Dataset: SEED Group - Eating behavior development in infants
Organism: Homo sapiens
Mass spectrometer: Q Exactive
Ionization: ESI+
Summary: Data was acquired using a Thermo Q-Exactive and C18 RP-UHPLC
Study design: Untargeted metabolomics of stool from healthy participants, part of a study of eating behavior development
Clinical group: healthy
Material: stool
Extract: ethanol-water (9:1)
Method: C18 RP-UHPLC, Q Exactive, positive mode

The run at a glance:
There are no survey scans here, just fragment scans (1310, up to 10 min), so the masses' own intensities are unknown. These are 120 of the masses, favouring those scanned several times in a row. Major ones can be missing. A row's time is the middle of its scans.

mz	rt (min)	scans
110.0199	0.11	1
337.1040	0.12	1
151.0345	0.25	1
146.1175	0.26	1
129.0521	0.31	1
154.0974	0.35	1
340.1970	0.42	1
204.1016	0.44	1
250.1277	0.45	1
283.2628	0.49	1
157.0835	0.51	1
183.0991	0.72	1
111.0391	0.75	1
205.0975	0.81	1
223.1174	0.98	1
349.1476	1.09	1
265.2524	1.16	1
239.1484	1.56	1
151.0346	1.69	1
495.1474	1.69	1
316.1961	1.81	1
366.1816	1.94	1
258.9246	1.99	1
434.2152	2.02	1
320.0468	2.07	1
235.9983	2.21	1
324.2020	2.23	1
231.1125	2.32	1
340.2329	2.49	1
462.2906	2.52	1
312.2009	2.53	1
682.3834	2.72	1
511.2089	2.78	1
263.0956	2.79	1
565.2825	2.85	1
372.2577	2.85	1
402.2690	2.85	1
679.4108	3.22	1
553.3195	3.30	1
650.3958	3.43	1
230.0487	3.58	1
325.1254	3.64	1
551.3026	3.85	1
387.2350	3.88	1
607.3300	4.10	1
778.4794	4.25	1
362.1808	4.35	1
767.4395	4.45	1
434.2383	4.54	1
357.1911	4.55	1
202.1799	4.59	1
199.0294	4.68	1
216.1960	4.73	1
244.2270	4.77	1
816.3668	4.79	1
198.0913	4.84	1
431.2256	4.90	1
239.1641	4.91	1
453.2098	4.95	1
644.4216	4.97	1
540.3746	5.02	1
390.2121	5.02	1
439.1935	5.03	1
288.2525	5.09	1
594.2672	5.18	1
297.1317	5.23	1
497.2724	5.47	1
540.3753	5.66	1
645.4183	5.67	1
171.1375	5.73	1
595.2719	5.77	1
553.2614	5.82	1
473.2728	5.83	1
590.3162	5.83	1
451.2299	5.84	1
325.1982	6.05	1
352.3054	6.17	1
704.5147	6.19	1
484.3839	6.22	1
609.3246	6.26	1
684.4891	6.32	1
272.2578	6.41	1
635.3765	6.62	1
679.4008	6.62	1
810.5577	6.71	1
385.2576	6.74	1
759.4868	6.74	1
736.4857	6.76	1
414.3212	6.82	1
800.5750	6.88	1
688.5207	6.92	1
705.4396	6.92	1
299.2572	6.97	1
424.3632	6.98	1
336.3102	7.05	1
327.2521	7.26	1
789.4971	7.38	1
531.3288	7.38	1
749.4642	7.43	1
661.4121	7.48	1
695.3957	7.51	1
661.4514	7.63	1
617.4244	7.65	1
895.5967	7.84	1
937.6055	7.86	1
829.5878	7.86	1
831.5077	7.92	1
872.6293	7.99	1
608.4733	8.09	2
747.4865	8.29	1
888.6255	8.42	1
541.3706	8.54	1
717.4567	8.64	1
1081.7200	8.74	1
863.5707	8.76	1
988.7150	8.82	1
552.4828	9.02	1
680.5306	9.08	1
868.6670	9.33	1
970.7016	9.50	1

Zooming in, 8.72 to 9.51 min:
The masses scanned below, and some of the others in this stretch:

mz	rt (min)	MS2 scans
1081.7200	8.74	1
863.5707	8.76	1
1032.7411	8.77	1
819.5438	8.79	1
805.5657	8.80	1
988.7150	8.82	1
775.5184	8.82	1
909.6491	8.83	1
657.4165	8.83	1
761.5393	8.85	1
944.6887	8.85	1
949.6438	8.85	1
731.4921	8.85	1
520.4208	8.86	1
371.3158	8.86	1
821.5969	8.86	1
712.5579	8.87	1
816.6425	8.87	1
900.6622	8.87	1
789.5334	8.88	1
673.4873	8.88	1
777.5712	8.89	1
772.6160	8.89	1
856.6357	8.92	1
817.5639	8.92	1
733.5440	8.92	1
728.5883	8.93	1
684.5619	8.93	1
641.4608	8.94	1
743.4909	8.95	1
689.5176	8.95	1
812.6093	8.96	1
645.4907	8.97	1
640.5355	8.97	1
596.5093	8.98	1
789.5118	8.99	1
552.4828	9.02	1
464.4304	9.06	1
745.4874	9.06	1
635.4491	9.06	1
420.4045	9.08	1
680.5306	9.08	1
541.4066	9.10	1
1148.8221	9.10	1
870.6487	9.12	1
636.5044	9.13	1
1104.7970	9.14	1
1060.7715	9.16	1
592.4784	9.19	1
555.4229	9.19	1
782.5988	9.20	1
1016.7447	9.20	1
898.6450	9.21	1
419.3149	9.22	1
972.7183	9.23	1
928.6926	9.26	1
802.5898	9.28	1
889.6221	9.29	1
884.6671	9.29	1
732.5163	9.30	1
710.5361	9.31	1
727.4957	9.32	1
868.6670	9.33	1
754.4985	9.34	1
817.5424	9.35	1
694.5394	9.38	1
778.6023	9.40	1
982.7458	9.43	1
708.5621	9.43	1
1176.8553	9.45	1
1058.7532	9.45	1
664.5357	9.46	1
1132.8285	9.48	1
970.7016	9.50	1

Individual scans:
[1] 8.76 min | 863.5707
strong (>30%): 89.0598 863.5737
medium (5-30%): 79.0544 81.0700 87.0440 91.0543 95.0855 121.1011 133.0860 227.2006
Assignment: Low-mass fragments fit 121.1011 C9H13+, 95.0855 C7H11+, 91.0543 C7H7+, 89.0598 C4H9O2+, 87.0440 C4H7O2+, 81.0700 C6H9+, 79.0544 C6H7+.

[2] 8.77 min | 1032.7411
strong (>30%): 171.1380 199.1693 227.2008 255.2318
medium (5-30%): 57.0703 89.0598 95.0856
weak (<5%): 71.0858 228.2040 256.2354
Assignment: Low-mass fragments fit 95.0856 C7H11+, 89.0598 C4H9O2+, 57.0703 C4H9+.

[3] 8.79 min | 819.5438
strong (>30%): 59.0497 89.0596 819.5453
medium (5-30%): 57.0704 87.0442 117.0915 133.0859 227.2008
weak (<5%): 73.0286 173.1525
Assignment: Low-mass fragments fit 117.0915 C6H13O2+, 89.0596 C4H9O2+, 87.0442 C4H7O2+, 73.0286 C3H5O2+, 59.0497 C3H7O+, 57.0704 C4H9+.

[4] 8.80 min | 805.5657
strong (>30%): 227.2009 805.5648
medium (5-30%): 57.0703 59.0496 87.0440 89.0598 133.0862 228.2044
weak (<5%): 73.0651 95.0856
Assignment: Ion C41H82NaO13+, likely [M+Na]+ of C41H82O13; structure open. Another ion of the same compound would help confirm this.
Assigned peaks:
  m/z 57.0703 C4H9+
  m/z 59.0496 C3H7O+
  m/z 73.0651 C4H9O+
  m/z 87.0440 C4H7O2+
  m/z 89.0598 C4H9O2+
  m/z 95.0856 C7H11+
  m/z 227.2009 C14H27O2+
  m/z 805.5648 C41H82NaO13+ precursor

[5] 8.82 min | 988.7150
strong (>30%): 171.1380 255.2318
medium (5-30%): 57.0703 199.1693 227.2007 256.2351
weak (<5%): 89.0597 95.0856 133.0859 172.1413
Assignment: Tentative composition C50H102NO17+.
Assigned peaks:
  m/z 57.0703 C4H9+
  m/z 89.0597 C4H9O2+
  m/z 171.1380 C10H19O2+
  m/z 199.1693 C12H23O2+
  m/z 227.2007 C14H27O2+
  m/z 255.2318 C16H31O2+
Chance of each structure for C50H98O17 [M+NH4]+:
  CCCCCCCCCCCCCC(=O)OCCOCCOCCOCCOCCOCCOCCOCCOCCOCCOCCOCCOCCOCCOC(=O)CCCCCCC (in silico) (17%)
  other (83%)

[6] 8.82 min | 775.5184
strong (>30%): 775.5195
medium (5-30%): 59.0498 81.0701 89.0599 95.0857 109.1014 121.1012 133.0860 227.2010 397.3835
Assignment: Low-mass fragments fit 121.1012 C9H13+, 109.1014 C8H13+, 95.0857 C7H11+, 89.0599 C4H9O2+, 81.0701 C6H9+, 59.0498 C3H7O+.

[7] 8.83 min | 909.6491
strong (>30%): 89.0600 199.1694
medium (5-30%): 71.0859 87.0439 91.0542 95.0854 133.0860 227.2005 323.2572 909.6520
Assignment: Ion C46H94NaO15+, likely [M+Na]+ of C46H94O15; structure open. Another ion of the same compound would help confirm this.
Assigned peaks:
  m/z 71.0859 C5H11+
  m/z 87.0439 C4H7O2+
  m/z 89.0600 C4H9O2+
  m/z 91.0542 C7H7+
  m/z 95.0854 C7H11+
  m/z 199.1694 C12H23O2+
  m/z 227.2005 C14H27O2+
  m/z 909.6520 C46H94NaO15+ precursor

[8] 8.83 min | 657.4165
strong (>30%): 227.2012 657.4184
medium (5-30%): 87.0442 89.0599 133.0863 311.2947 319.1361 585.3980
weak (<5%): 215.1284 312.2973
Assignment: Low-mass fragments fit 89.0599 C4H9O2+, 87.0442 C4H7O2+.

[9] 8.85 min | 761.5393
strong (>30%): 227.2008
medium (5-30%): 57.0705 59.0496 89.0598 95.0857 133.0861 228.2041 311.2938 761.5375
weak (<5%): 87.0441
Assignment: Low-mass fragments fit 95.0857 C7H11+, 89.0598 C4H9O2+, 59.0496 C3H7O+, 57.0705 C4H9+.

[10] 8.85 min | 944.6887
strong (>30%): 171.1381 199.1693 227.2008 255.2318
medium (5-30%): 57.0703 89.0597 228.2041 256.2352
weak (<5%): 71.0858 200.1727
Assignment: Ion C48H98NO16+, likely [M+NH4]+ of C48H94O16; structure open.
Assigned peaks:
  m/z 57.0703 C4H9+
  m/z 71.0858 C5H11+
  m/z 89.0597 C4H9O2+
  m/z 171.1381 C10H19O2+
  m/z 199.1693 C12H23O2+
  m/z 227.2008 C14H27O2+
  m/z 255.2318 C16H31O2+
Chance of each structure for C48H94O16 [M+NH4]+:
  CCCCCCCCCCCCCC(=O)OCCOCCOCCOCCOCCOCCOCCOCCOCCOCCOCCOCCOCCOC(=O)CCCCCCC (in silico) (11%)
  CCCCCCCCCCCC(=O)OCCOCCOCCOCCOCCOCCOCCOCCOCCOCCOCCOCCOCCOC(=O)CCCCCCCCC (in silico) (10%)
  other (79%)

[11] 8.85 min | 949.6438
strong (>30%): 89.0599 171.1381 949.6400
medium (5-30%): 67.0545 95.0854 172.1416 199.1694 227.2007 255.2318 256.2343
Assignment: Elutes with scan 10, and together they fit one molecule, C48H94O16, as [M+NH4]+ there and [M+Na]+ here. So this ion is probably C48H94NaO16+.
Assigned peaks:
  m/z 67.0545 C5H7+
  m/z 89.0599 C4H9O2+
  m/z 95.0854 C7H11+
  m/z 171.1381 C10H19O2+
  m/z 199.1694 C12H23O2+
  m/z 227.2007 C14H27O2+
  m/z 255.2318 C16H31O2+
  m/z 949.6400 C48H94NaO16+ precursor

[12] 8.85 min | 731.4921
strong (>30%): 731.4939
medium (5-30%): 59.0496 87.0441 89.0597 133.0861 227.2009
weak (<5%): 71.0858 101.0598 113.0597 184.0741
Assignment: Ion C37H72NaO12+, likely [M+Na]+ of C37H72O12; structure open. Another ion of the same compound would help confirm this.
Assigned peaks:
  m/z 59.0496 C3H7O+
  m/z 71.0858 C5H11+
  m/z 87.0441 C4H7O2+
  m/z 89.0597 C4H9O2+
  m/z 101.0598 C5H9O2+
  m/z 113.0597 C6H9O2+
  m/z 227.2009 C14H27O2+
  m/z 731.4939 C37H72NaO12+ precursor

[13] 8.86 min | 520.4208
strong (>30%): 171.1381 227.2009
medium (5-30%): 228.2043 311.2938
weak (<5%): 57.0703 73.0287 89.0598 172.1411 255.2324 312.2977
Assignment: Tentatively CCCCCCCCCCCC(=O)OCCOCCOCCOCCOC(=O)CCCCCCC or a related isomer (C28H54O7, [M+NH4]+).
Assigned peaks:
  m/z 171.1381 C10H19O2+
  m/z 227.2009 C14H27O2+
  m/z 311.2938 C20H39O2+
Chance of each structure for C28H54O7 [M+NH4]+:
  CCCCCCCCCCCC(=O)OCCOCCOCCOCCOC(=O)CCCCCCC (35%)
  CCCCCCCCCCCC(=O)OCCOCCOCCOCCOC(=O)C(CC)CCCC (24%)
  other (41%)

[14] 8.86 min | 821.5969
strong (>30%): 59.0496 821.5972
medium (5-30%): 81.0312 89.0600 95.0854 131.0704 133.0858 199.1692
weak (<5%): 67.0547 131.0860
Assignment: Ion C42H86NaO13+, likely [M+Na]+ of C42H86O13; structure open. Another ion of the same compound would help confirm this.
Assigned peaks:
  m/z 59.0496 C3H7O+
  m/z 67.0547 C5H7+
  m/z 81.0312 C3H6NaO+
  m/z 89.0600 C4H9O2+
  m/z 95.0854 C7H11+
  m/z 131.0704 C6H11O3+
  m/z 131.0860 C10H11+
  m/z 199.1692 C12H23O2+
  m/z 821.5972 C42H86NaO13+ precursor

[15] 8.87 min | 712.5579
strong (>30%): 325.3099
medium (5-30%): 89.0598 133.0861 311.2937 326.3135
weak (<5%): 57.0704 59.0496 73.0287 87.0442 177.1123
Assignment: Tentative composition C37H78NO11+.
Assigned peaks:
  m/z 311.2937 C20H39O2+
  m/z 325.3099 C21H41O2+
Chance of each structure for C37H74O11 [M+NH4]+:
  CCCCCCCCCCCCCCCCCCC(=O)OCCOCCOCCOCCOCCOCCOCCOCCOCCO (44%)
  other (56%)

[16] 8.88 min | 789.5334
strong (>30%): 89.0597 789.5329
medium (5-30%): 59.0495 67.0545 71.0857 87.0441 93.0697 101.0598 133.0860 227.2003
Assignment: Low-mass fragments fit 93.0697 C7H9+, 89.0597 C4H9O2+, 87.0441 C4H7O2+, 71.0857 C5H11+, 67.0545 C5H7+, 59.0495 C3H7O+.

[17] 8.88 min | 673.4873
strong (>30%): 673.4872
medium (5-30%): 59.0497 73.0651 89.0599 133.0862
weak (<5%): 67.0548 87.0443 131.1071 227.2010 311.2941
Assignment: Tentatively CCCCCCCCCCCCCCCCCC(=O)OCCOCCOCCOCCOCCOCCOCCOCCOC or a related isomer (C35H70O10, [M+Na]+). Another ion of the same compound would help confirm this.
Assigned peaks:
  m/z 59.0497 C3H7O+
  m/z 67.0548 C5H7+
  m/z 73.0651 C4H9O+
  m/z 87.0443 C4H7O2+
  m/z 131.1071 C7H15O2+
  m/z 227.2010 C14H27O2+
  m/z 311.2941 C20H39O2+
  m/z 673.4872 C35H70NaO10+ precursor

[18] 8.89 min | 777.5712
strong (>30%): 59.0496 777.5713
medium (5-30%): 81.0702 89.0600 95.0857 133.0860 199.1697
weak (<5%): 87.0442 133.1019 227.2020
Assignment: Tentatively CCCCCCCCCCCCCCCCCCOCCOCCOCCOCCOCCOCCOCCOCCOCCOCCOCCO or a related isomer (C40H82O12, [M+Na]+). Another ion of the same compound would help confirm this.
Assigned peaks:
  m/z 59.0496 C3H7O+
  m/z 81.0702 C6H9+
  m/z 87.0442 C4H7O2+
  m/z 89.0600 C4H9O2+
  m/z 95.0857 C7H11+
  m/z 199.1697 C12H23O2+
  m/z 777.5713 C40H82NaO12+ precursor

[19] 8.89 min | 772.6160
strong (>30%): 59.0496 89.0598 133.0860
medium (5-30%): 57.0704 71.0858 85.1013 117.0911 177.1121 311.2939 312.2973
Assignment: Comes out with scan 18, and the two masses fit one molecule, C40H82O12, as [M+Na]+ there and [M+NH4]+ here. Tentatively CCCCCCCCCCCCCCCCCCOCCOCCOCCOCCOCCOCCOCCOCCOCCOCCOCCO or a related isomer (C40H82O12, [M+NH4]+).
Assigned peaks:
  m/z 57.0704 C4H9+
  m/z 59.0496 C3H7O+
  m/z 71.0858 C5H11+
  m/z 85.1013 C6H13+
  m/z 89.0598 C4H9O2+
  m/z 117.0911 C6H13O2+
  m/z 177.1121 C8H17O4+
  m/z 311.2939 C20H39O2+

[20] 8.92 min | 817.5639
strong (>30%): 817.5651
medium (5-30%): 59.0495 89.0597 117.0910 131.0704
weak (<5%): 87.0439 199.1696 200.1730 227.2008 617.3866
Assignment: Tentatively CCCCCCCCCCCC(=O)OCCOCCOCCOCCOCCOCCOCCOCCOCCOCCOC(=O)CCCCCCCCC or a related isomer (C42H82O13, [M+Na]+).
Assigned peaks:
  m/z 59.0495 C3H7O+
  m/z 87.0439 C4H7O2+
  m/z 89.0597 C4H9O2+
  m/z 117.0910 C6H13O2+
  m/z 131.0704 C6H11O3+
  m/z 199.1696 C12H23O2+
  m/z 227.2008 C14H27O2+
  m/z 617.3866 C30H58NaO11+
  m/z 817.5651 C42H82NaO13+ precursor

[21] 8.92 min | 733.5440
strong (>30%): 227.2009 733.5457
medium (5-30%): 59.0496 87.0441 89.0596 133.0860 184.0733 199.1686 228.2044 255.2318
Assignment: Low-mass fragments fit 89.0596 C4H9O2+, 87.0441 C4H7O2+, 59.0496 C3H7O+.

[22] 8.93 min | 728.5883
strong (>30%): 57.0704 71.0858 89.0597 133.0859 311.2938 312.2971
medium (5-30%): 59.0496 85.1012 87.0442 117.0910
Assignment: Tentatively CCCCCCCCCCCCCCCCCCOCCOCCOCCOCCOCCOCCOCCOCCOCCOCCO or a related isomer (C38H78O11, [M+NH4]+). Likely class: Organooxygen compounds.
Assigned peaks:
  m/z 57.0704 C4H9+
  m/z 59.0496 C3H7O+
  m/z 71.0858 C5H11+
  m/z 85.1012 C6H13+
  m/z 87.0442 C4H7O2+
  m/z 117.0910 C6H13O2+
  m/z 311.2938 C20H39O2+
Chance of each structure for C38H78O11 [M+NH4]+:
  CCCCCCCCCCCCCCCCCCOCCOCCOCCOCCOCCOCCOCCOCCOCCOCCO (41%)
  CCCCCCCCCCCCCCCCCCOCCOCCOCCOCCOCCOCCOCCOCC(O)COC(C)CO (5%)
  other (54%)

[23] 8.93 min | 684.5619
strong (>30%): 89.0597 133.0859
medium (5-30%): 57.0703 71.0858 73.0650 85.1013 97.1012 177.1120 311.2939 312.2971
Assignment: Tentatively CCCCCCCCCCCCCCCCCCOCCOCCOCCOCCOCCOCCOCCOCCOCCO or a related isomer (C36H74O10, [M+NH4]+).
Assigned peaks:
  m/z 57.0703 C4H9+
  m/z 71.0858 C5H11+
  m/z 73.0650 C4H9O+
  m/z 85.1013 C6H13+
  m/z 97.1012 C7H13+
  m/z 311.2939 C20H39O2+

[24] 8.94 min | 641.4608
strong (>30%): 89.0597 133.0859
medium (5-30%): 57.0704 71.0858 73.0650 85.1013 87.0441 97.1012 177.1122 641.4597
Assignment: Ion C34H66NaO9+, likely [M+Na]+ of C34H66O9; structure open. Another ion of the same compound would help confirm this.
Assigned peaks:
  m/z 57.0704 C4H9+
  m/z 71.0858 C5H11+
  m/z 73.0650 C4H9O+
  m/z 85.1013 C6H13+
  m/z 87.0441 C4H7O2+
  m/z 97.1012 C7H13+
  m/z 641.4597 C34H66NaO9+ precursor

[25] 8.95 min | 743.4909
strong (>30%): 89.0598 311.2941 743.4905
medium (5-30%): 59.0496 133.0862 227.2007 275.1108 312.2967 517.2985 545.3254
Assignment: Ranked ion formulas (unconfirmed): C40H71O12+, score 0.19. Low-mass fragments fit 89.0598 C4H9O2+, 59.0496 C3H7O+.

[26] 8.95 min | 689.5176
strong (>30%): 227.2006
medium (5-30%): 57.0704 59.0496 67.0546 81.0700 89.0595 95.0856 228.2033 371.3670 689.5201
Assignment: Elutes with scan 23, and together they fit one molecule, C36H74O10, as [M+NH4]+ there and [M+Na]+ here. Going by this scan only: Tentatively CCCCCCCCCCCCOCC(C)OCC(C)OCC(C)OCC(C)OCC(C)OCC(C)OCCOCCOCCO or a related isomer (C36H74O10, [M+Na]+). Another ion of the same compound would help confirm this.
Assigned peaks:
  m/z 57.0704 C4H9+
  m/z 59.0496 C3H7O+
  m/z 67.0546 C5H7+
  m/z 81.0700 C6H9+
  m/z 95.0856 C7H11+
  m/z 227.2006 C14H27O2+
  m/z 689.5201 C36H74NaO10+ precursor

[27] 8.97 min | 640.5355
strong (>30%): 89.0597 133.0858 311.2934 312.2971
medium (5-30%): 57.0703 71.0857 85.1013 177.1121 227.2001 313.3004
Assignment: Tentatively CCCCCCCCCCCCCCCCCCOCCOCCOCCOCCOCCOCCOCCOCCO or a related isomer (C34H70O9, [M+NH4]+). Likely class: Organooxygen compounds.
Assigned peaks:
  m/z 57.0703 C4H9+
  m/z 71.0857 C5H11+
  m/z 85.1013 C6H13+
  m/z 227.2001 C14H27O2+
  m/z 311.2934 C20H39O2+

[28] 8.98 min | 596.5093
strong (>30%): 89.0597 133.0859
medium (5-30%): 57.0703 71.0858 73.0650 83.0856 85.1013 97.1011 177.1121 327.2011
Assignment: Tentatively CCCCCCCCCCCCCCCCCCOCCOCCOCCOCCOCCOCCOCCO or a related isomer (C32H66O8, [M+NH4]+).
Assigned peaks:
  m/z 57.0703 C4H9+
  m/z 71.0858 C5H11+
  m/z 73.0650 C4H9O+
  m/z 83.0856 C6H11+
  m/z 85.1013 C6H13+
  m/z 97.1011 C7H13+
  m/z 327.2011 C14H31O8+

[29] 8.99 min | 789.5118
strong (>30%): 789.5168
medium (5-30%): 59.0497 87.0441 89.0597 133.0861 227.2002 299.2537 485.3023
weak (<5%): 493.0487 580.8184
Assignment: Tentatively CCCCCCCCCCCC(=O)OCCOCCOCCOCCOCCOCCOCCOCCOCCOC(=O)CCCCCCCCC or a related isomer (C40H78O12, [M+K]+). Another ion of the same compound would help confirm this.
Assigned peaks:
  m/z 59.0497 C3H7O+
  m/z 87.0441 C4H7O2+
  m/z 89.0597 C4H9O2+
  m/z 227.2002 C14H27O2+
  m/z 789.5168 C40H78KO12+ precursor

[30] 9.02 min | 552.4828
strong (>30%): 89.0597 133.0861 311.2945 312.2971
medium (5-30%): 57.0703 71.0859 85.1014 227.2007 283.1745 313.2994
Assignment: Tentatively CCCCCCCCCCCCCCCCCCOCCOCCOCCOCCOCCOCCO or a related isomer (C30H62O7, [M+NH4]+).
Assigned peaks:
  m/z 57.0703 C4H9+
  m/z 71.0859 C5H11+
  m/z 85.1014 C6H13+
  m/z 227.2007 C14H27O2+
  m/z 283.1745 C12H27O7+

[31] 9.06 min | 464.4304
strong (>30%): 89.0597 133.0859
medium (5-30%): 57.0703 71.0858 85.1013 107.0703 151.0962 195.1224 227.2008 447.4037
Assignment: Tentatively 2-[2-[2-(2-octadecoxyethoxy)ethoxy]ethoxy]ethanol, CCCCCCCCCCCCCCCCCCOCCOCCOCCOCCO or a related isomer (C26H54O5, [M+NH4]+).
Assigned peaks:
  m/z 57.0703 C4H9+
  m/z 71.0858 C5H11+
  m/z 85.1013 C6H13+
  m/z 107.0703 C4H11O3+
  m/z 151.0962 C6H15O4+
  m/z 195.1224 C8H19O5+
  m/z 227.2008 C14H27O2+
  m/z 447.4037 C26H55O5+ (NH3 lost)

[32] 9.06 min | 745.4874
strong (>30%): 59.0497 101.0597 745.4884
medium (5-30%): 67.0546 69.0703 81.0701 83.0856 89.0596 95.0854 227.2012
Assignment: Tentative composition C38H74KO11+. Another ion of the same compound would help confirm this.
Assigned peaks:
  m/z 59.0497 C3H7O+
  m/z 67.0546 C5H7+
  m/z 69.0703 C5H9+
  m/z 81.0701 C6H9+
  m/z 83.0856 C6H11+
  m/z 95.0854 C7H11+
  m/z 101.0597 C5H9O2+
  m/z 227.2012 C14H27O2+
  m/z 745.4884 C38H74KO11+ precursor

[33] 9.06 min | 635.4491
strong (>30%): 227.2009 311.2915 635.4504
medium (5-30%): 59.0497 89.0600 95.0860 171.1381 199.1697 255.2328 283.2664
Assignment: Low-mass fragments fit 95.0860 C7H11+, 89.0600 C4H9O2+, 59.0497 C3H7O+.

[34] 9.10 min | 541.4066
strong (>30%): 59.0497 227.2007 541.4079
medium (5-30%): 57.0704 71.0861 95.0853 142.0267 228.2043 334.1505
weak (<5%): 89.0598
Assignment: Ranked ion formulas (unconfirmed): C29H58NaO7+, score 0.18; C31H57O7+, score 0.12. Low-mass fragments fit 95.0853 C7H11+, 89.0598 C4H9O2+, 71.0861 C5H11+, 59.0497 C3H7O+, 57.0704 C4H9+.

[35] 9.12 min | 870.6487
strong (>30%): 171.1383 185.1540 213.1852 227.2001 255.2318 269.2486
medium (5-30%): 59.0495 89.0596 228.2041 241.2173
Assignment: Low-mass fragments fit 171.1383 C10H19O2+, 89.0596 C4H9O2+, 59.0495 C3H7O+.

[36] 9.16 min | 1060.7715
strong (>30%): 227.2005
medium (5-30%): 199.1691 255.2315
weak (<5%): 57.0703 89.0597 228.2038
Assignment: Ion C54H110NO18+, likely [M+NH4]+ of C54H106O18; structure open.
Assigned peaks:
  m/z 199.1691 C12H23O2+
  m/z 227.2005 C14H27O2+
  m/z 255.2315 C16H31O2+
Chance of each structure for C54H106O18 [M+NH4]+:
  CCCCCCCCCCCC(=O)OCCOCCOCCOCCOCCOCCOCCOCCOCCOCCOCCOCCOCCOCCOCCOC(=O)CCCCCCCCCCC (in silico) (12%)
  CCCCCCCCCCCCCC(=O)OCCOCCOCCOCCOCCOCCOCCOCCOCCOCCOCCOCCOCCOCCOCCOC(=O)CCCCCCCCC (in silico) (5%)
  other (83%)

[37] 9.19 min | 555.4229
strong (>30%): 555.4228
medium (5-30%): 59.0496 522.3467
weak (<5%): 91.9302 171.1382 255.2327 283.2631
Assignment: Ion C30H60NaO7+, likely [M+Na]+ of C30H60O7; structure open. Another ion of the same compound would help confirm this.
Assigned peaks:
  m/z 59.0496 C3H7O+
  m/z 171.1382 C10H19O2+
  m/z 255.2327 C16H31O2+
  m/z 283.2631 C18H35O2+
  m/z 555.4228 C30H60NaO7+ precursor

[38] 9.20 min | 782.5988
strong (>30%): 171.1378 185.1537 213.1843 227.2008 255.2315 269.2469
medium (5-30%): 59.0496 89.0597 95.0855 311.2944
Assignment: Low-mass fragments fit 95.0855 C7H11+, 89.0597 C4H9O2+, 59.0496 C3H7O+.

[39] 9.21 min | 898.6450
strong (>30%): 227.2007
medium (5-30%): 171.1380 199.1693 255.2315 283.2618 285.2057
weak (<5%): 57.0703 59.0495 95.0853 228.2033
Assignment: Tentative composition C46H92NO15+.
Assigned peaks:
  m/z 57.0703 C4H9+
  m/z 171.1380 C10H19O2+
  m/z 199.1693 C12H23O2+
  m/z 227.2007 C14H27O2+
  m/z 255.2315 C16H31O2+
  m/z 283.2618 C18H35O2+
  m/z 285.2057 C16H29O4+

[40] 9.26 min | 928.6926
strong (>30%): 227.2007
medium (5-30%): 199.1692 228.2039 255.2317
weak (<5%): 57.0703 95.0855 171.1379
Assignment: Tentatively CCCCCCCCCCCC(=O)OCCOCCOCCOCCOCCOCCOCCOCCOCCOCCOCCOCCOC(=O)CCCCCCCCCCC or a related isomer (C48H94O15, [M+NH4]+).
Assigned peaks:
  m/z 199.1692 C12H23O2+
  m/z 227.2007 C14H27O2+
  m/z 255.2317 C16H31O2+

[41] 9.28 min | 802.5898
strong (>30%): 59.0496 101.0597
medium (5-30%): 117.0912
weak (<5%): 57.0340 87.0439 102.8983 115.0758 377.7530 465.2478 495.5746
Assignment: Low-mass fragments fit 117.0912 C6H13O2+, 59.0496 C3H7O+.

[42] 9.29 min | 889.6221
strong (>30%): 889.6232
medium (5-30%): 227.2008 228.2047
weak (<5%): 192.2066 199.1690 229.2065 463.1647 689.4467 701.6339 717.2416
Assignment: Tentatively CCCCCCCCCCCC(=O)OCCOCCOCCOCCOCCOCCOCCOCCOCCOCCOCCOC(=O)CCCCCCCCCCC or a related isomer (C46H90O14, [M+Na]+).

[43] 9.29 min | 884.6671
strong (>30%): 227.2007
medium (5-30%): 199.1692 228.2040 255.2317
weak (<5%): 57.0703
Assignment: Comes out with scan 42, and together they fit one molecule, C46H90O14, as [M+Na]+ there and [M+NH4]+ here. The ion is then C46H94NO14+.
Assigned peaks:
  m/z 199.1692 C12H23O2+
  m/z 227.2007 C14H27O2+
  m/z 255.2317 C16H31O2+

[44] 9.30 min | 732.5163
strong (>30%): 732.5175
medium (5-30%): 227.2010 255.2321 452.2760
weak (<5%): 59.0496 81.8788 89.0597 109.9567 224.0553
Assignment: Ion C44H71NNaO6+, likely [M+Na]+ of C44H71NO6; structure open. Another ion of the same compound would help confirm this.
Assigned peaks:
  m/z 59.0496 C3H7O+
  m/z 224.0553 C10H10NO5+
  m/z 227.2010 C14H27O2+
  m/z 255.2321 C16H31O2+
  m/z 452.2760 C26H39NNaO4+
  m/z 732.5175 C44H71NNaO6+ precursor

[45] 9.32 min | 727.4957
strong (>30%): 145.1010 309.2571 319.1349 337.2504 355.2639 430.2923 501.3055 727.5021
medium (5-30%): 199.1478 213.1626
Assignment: Low-mass fragments fit 145.1010 C11H13+.

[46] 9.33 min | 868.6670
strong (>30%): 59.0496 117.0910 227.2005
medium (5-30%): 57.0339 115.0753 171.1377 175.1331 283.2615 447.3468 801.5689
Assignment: Tentatively CCCCCCCCCCCCCCCC(=O)OCCOCCOCCOCCOCCOCCOCCOCCOCCOCCOC(=O)CCCCCCCCC or a related isomer (C46H90O13, [M+NH4]+). A better scan would help confirm this.
Assigned peaks:
  m/z 57.0339 C3H5O+
  m/z 59.0496 C3H7O+
  m/z 115.0753 C6H11O2+
  m/z 117.0910 C6H13O2+
  m/z 171.1377 C10H19O2+
  m/z 175.1331 C9H19O3+
  m/z 227.2005 C14H27O2+
  m/z 283.2615 C18H35O2+
  m/z 447.3468 C28H47O4+
Chance of each structure for C46H90O13 [M+NH4]+:
  CCCCCCCCCCCCCCCC(=O)OCCOCCOCCOCCOCCOCCOCCOCCOCCOCCOC(=O)CCCCCCCCC (35%)
  CCCCCCCCCCCCCCCCCC(=O)OCCOCCOCCOCCOCCOCCOCCOCCOCCOCCOC(=O)CCCCCCC (11%)
  CCCCCCCCCCCCCC(=O)OCCOCCOCCOCCOCCOCCOCCOCCOCCOCCOC(=O)CCCCCCCCCCC (in silico) (6%)
  other (48%)

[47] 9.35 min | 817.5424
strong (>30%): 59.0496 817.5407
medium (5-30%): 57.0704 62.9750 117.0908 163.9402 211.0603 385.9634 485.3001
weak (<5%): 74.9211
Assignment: Low-mass fragments fit 59.0496 C3H7O+, 57.0704 C4H9+.

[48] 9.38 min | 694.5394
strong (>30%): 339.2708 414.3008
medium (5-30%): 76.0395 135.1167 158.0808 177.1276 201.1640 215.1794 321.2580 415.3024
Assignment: Tentatively CCCCCC=CCC=CCCCCCCCC(=O)OC1CCC2(C)C(CCC3C2CC(O)C2(C)C(C(C)CCC(=O)NCC(=O)O)CCC32)C1 or a related isomer (C44H73NO6, [M+H-H2O]+). A better scan would help confirm this.
Assigned peaks:
  m/z 76.0395 C2H6NO2+
  m/z 135.1167 C10H15+
  m/z 158.0808 C7H12NO3+
  m/z 177.1276 C12H17O+
  m/z 201.1640 C15H21+
  m/z 215.1794 C16H23+
  m/z 321.2580 C24H33+
  m/z 414.3008 C26H40NO3+

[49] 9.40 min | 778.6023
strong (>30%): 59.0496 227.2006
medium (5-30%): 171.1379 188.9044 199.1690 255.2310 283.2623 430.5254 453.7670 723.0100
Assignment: Low-mass fragments fit 59.0496 C3H7O+.

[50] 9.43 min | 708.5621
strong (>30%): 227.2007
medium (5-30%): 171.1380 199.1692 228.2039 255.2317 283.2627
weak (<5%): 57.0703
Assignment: Tentatively CCCCCCCCCCCC(=O)OCCOCCOCCOCCOCCOCCOCCOC(=O)CCCCCCCCCCC or a related isomer (C38H74O10, [M+NH4]+). Likely class: Glycerolipids.
Assigned peaks:
  m/z 171.1380 C10H19O2+
  m/z 199.1692 C12H23O2+
  m/z 227.2007 C14H27O2+
  m/z 255.2317 C16H31O2+
  m/z 283.2627 C18H35O2+

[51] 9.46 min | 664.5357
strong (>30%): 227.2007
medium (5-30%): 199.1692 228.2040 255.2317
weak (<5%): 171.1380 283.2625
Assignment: Tentatively CCCCCCCCCCCCCCCC(=O)OCCOCCOCCOCCOCCOCCOC(=O)CCCCCCC or a related isomer (C36H70O9, [M+NH4]+).
Assigned peaks:
  m/z 199.1692 C12H23O2+
  m/z 227.2007 C14H27O2+
  m/z 255.2317 C16H31O2+
Chance of each structure for C36H70O9 [M+NH4]+:
  CCCCCCCCCCCCCCCC(=O)OCCOCCOCCOCCOCCOCCOC(=O)CCCCCCC (29%)
  CCCCCCCCCCCC(=O)OCCOCCOCCOCCOCCOCCOC(=O)CCCCCCCCCCC (28%)
  CCCCCCCCCCCCCC(=O)OCCOCCOCCOCCOCCOCCOC(=O)CCCCCCCCC (in silico) (4%)
  other (39%)

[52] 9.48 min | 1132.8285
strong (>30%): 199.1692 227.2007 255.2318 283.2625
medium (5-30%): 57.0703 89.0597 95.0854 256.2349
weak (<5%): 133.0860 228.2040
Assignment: Tentative composition C58H118NO19+.
Assigned peaks:
  m/z 57.0703 C4H9+
  m/z 89.0597 C4H9O2+
  m/z 95.0854 C7H11+
  m/z 199.1692 C12H23O2+
  m/z 227.2007 C14H27O2+
  m/z 255.2318 C16H31O2+
  m/z 283.2625 C18H35O2+
Chance of each structure for C58H114O19 [M+NH4]+:
  CCCCCCCCCCCCCC(=O)OCCOCCOCCOCCOCCOCCOCCOCCOCCOCCOCCOCCOCCOCCOCCOCCOC(=O)CCCCCCCCCCC (in silico) (16%)
  other (84%)

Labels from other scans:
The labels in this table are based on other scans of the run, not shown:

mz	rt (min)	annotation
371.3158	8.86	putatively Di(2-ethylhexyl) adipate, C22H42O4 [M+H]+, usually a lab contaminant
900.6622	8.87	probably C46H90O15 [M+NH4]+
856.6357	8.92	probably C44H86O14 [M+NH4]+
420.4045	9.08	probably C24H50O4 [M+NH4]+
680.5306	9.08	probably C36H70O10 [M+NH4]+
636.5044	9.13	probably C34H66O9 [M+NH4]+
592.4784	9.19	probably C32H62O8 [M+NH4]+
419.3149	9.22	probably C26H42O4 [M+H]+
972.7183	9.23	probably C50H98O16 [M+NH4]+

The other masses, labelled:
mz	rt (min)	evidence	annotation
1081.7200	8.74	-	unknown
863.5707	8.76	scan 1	unknown
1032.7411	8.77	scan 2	unknown
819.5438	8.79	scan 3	unknown
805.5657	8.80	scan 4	probably C41H82O13 [M+Na]+
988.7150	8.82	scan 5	tentatively C50H102NO17+
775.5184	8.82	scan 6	unknown
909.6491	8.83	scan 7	probably C46H94O15 [M+Na]+
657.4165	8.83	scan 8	unknown
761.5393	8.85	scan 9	unknown
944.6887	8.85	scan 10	probably C48H94O16 [M+NH4]+
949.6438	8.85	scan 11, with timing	probably [M+Na]+ of the molecule that gives 944.6887 (C48H94O16)
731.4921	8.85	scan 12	probably C37H72O12 [M+Na]+
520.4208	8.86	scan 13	tentatively CCCCCCCCCCCC(=O)OCCOCCOCCOCCOC(=O)CCCCCCC or an isomer, C28H54O7 [M+NH4]+, usually a lab contaminant
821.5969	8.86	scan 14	probably C42H86O13 [M+Na]+
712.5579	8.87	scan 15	tentatively C37H78NO11+
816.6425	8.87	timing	probably [M+NH4]+ of the molecule that gives 821.5969 (C42H86O13)
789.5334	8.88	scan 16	unknown
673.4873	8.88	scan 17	tentatively CCCCCCCCCCCCCCCCCC(=O)OCCOCCOCCOCCOCCOCCOCCOCCOC or an isomer, C35H70O10 [M+Na]+, usually a lab contaminant
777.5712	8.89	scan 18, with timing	probably [M+Na]+ of the molecule that gives 772.6160 (C40H82O12), usually a lab contaminant
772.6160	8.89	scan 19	tentatively CCCCCCCCCCCCCCCCCCOCCOCCOCCOCCOCCOCCOCCOCCOCCOCCOCCO or an isomer, C40H82O12 [M+NH4]+, usually a lab contaminant
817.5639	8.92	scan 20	tentatively CCCCCCCCCCCC(=O)OCCOCCOCCOCCOCCOCCOCCOCCOCCOCCOC(=O)CCCCCCCCC or an isomer, C42H82O13 [M+Na]+, usually a lab contaminant
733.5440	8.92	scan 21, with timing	probably [M+Na]+ of the molecule that gives 728.5883 (C38H78O11), usually a lab contaminant
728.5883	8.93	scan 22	tentatively CCCCCCCCCCCCCCCCCCOCCOCCOCCOCCOCCOCCOCCOCCOCCOCCO or an isomer, C38H78O11 [M+NH4]+, usually a lab contaminant
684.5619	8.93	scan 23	tentatively CCCCCCCCCCCCCCCCCCOCCOCCOCCOCCOCCOCCOCCOCCOCCO or an isomer, C36H74O10 [M+NH4]+, usually a lab contaminant
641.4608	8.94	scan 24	probably C34H66O9 [M+Na]+
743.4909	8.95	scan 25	unknown
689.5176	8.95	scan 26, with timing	tentatively CCCCCCCCCCCCOCC(C)OCC(C)OCC(C)OCC(C)OCC(C)OCC(C)OCCOCCOCCO or an isomer, C36H74O10 [M+Na]+, usually a lab contaminant, though it may just be [M+Na]+ of the molecule that gives 684.5619 (C36H74O10), usually a lab contaminant
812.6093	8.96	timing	probably [M+NH4]+ of the molecule that gives 817.5639 (C42H82O13), usually a lab contaminant
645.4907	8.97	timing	probably [M+Na]+ of the molecule that gives 640.5355 (tentatively CCCCCCCCCCCCCCCCCCOCCOCCOCCOCCOCCOCCOCCOCCO or an isomer), usually a lab contaminant
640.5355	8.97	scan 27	tentatively CCCCCCCCCCCCCCCCCCOCCOCCOCCOCCOCCOCCOCCOCCO or an isomer, C34H70O9 [M+NH4]+, usually a lab contaminant
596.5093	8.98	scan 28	tentatively CCCCCCCCCCCCCCCCCCOCCOCCOCCOCCOCCOCCOCCO or an isomer, C32H66O8 [M+NH4]+, usually a lab contaminant
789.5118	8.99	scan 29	tentatively CCCCCCCCCCCC(=O)OCCOCCOCCOCCOCCOCCOCCOCCOCCOC(=O)CCCCCCCCC or an isomer, C40H78O12 [M+K]+, usually a lab contaminant
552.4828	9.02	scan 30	tentatively CCCCCCCCCCCCCCCCCCOCCOCCOCCOCCOCCOCCO or an isomer, C30H62O7 [M+NH4]+, usually a lab contaminant
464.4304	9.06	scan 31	tentatively 2-[2-[2-(2-octadecoxyethoxy)ethoxy]ethoxy]ethanol or an isomer, C26H54O5 [M+NH4]+, usually a lab contaminant
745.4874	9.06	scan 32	tentatively C38H74KO11+
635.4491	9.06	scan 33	unknown
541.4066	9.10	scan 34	unknown
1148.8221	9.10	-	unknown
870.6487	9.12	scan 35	unknown
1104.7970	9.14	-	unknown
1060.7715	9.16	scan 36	probably C54H106O18 [M+NH4]+
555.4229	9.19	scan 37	probably C30H60O7 [M+Na]+
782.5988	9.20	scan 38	unknown
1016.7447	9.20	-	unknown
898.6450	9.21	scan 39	tentatively C46H92NO15+
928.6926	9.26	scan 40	tentatively CCCCCCCCCCCC(=O)OCCOCCOCCOCCOCCOCCOCCOCCOCCOCCOCCOCCOC(=O)CCCCCCCCCCC or an isomer, C48H94O15 [M+NH4]+, usually a lab contaminant
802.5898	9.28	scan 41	unknown
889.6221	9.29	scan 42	tentatively CCCCCCCCCCCC(=O)OCCOCCOCCOCCOCCOCCOCCOCCOCCOCCOCCOC(=O)CCCCCCCCCCC or an isomer, C46H90O14 [M+Na]+, usually a lab contaminant
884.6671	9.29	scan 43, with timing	probably [M+NH4]+ of the molecule that gives 889.6221 (C46H90O14), usually a lab contaminant
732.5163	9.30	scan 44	probably C44H71NO6 [M+Na]+
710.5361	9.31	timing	probably [M+H]+ of the molecule that gives 732.5163 (C44H71NO6)
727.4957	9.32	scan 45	unknown
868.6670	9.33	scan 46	tentatively CCCCCCCCCCCCCCCC(=O)OCCOCCOCCOCCOCCOCCOCCOCCOCCOCCOC(=O)CCCCCCCCC or an isomer, C46H90O13 [M+NH4]+, usually a lab contaminant
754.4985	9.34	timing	probably [M+2Na-H]+ of the molecule that gives 732.5163 (C44H71NO6)
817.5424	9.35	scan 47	unknown
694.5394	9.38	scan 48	tentatively CCCCCC=CCC=CCCCCCCCC(=O)OC1CCC2(C)C(CCC3C2CC(O)C2(C)C(C(C)CCC(=O)NCC(=O)O)CCC32)C1 or an isomer, C44H73NO6 [M+H-H2O]+
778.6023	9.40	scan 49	unknown
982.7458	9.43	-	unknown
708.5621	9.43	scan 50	tentatively CCCCCCCCCCCC(=O)OCCOCCOCCOCCOCCOCCOCCOC(=O)CCCCCCCCCCC or an isomer, C38H74O10 [M+NH4]+, usually a lab contaminant
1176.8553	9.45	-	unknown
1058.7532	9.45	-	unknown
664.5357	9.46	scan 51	tentatively CCCCCCCCCCCCCCCC(=O)OCCOCCOCCOCCOCCOCCOC(=O)CCCCCCC or an isomer, C36H70O9 [M+NH4]+, usually a lab contaminant
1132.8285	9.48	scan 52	tentatively C58H118NO19+
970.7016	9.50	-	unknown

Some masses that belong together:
- At 8.85 min, 2 masses probably come from one molecule, C48H94O16: 944.6887 [M+NH4]+ and 949.6438 [M+Na]+.
- At 8.86 min, 2 masses probably come from one molecule, C42H86O13: 821.5969 [M+Na]+ and 816.6425 [M+NH4]+.
- At 8.89 min, 2 masses probably come from one molecule, tentatively CCCCCCCCCCCCCCCCCCOCCOCCOCCOCCOCCOCCOCCOCCOCCOCCOCCO or an isomer (C40H82O12), usually a lab contaminant: 772.6160 [M+NH4]+ and 777.5712 [M+Na]+.
- At 8.92 min, 2 masses probably come from one molecule, tentatively CCCCCCCCCCCC(=O)OCCOCCOCCOCCOCCOCCOCCOCCOCCOCCOC(=O)CCCCCCCCC or an isomer (C42H82O13), usually a lab contaminant: 817.5639 [M+Na]+ and 812.6093 [M+NH4]+.
- At 8.93 min, 2 masses probably come from one molecule, tentatively CCCCCCCCCCCCCCCCCCOCCOCCOCCOCCOCCOCCOCCOCCOCCOCCO or an isomer (C38H78O11), usually a lab contaminant: 728.5883 [M+NH4]+ and 733.5440 [M+Na]+.
- At 8.97 min, 2 masses probably come from one molecule, tentatively CCCCCCCCCCCCCCCCCCOCCOCCOCCOCCOCCOCCOCCOCCO or an isomer (C34H70O9), usually a lab contaminant: 640.5355 [M+NH4]+ and 645.4907 [M+Na]+.
- At 9.29 min, 2 masses probably come from one molecule, tentatively CCCCCCCCCCCC(=O)OCCOCCOCCOCCOCCOCCOCCOCCOCCOCCOCCOC(=O)CCCCCCCCCCC or an isomer (C46H90O14), usually a lab contaminant: 889.6221 [M+Na]+ and 884.6671 [M+NH4]+.
- At 9.30 min, 3 masses probably come from one molecule, C44H71NO6: 732.5163 [M+Na]+, 710.5361 [M+H]+ and 754.4985 [M+2Na-H]+.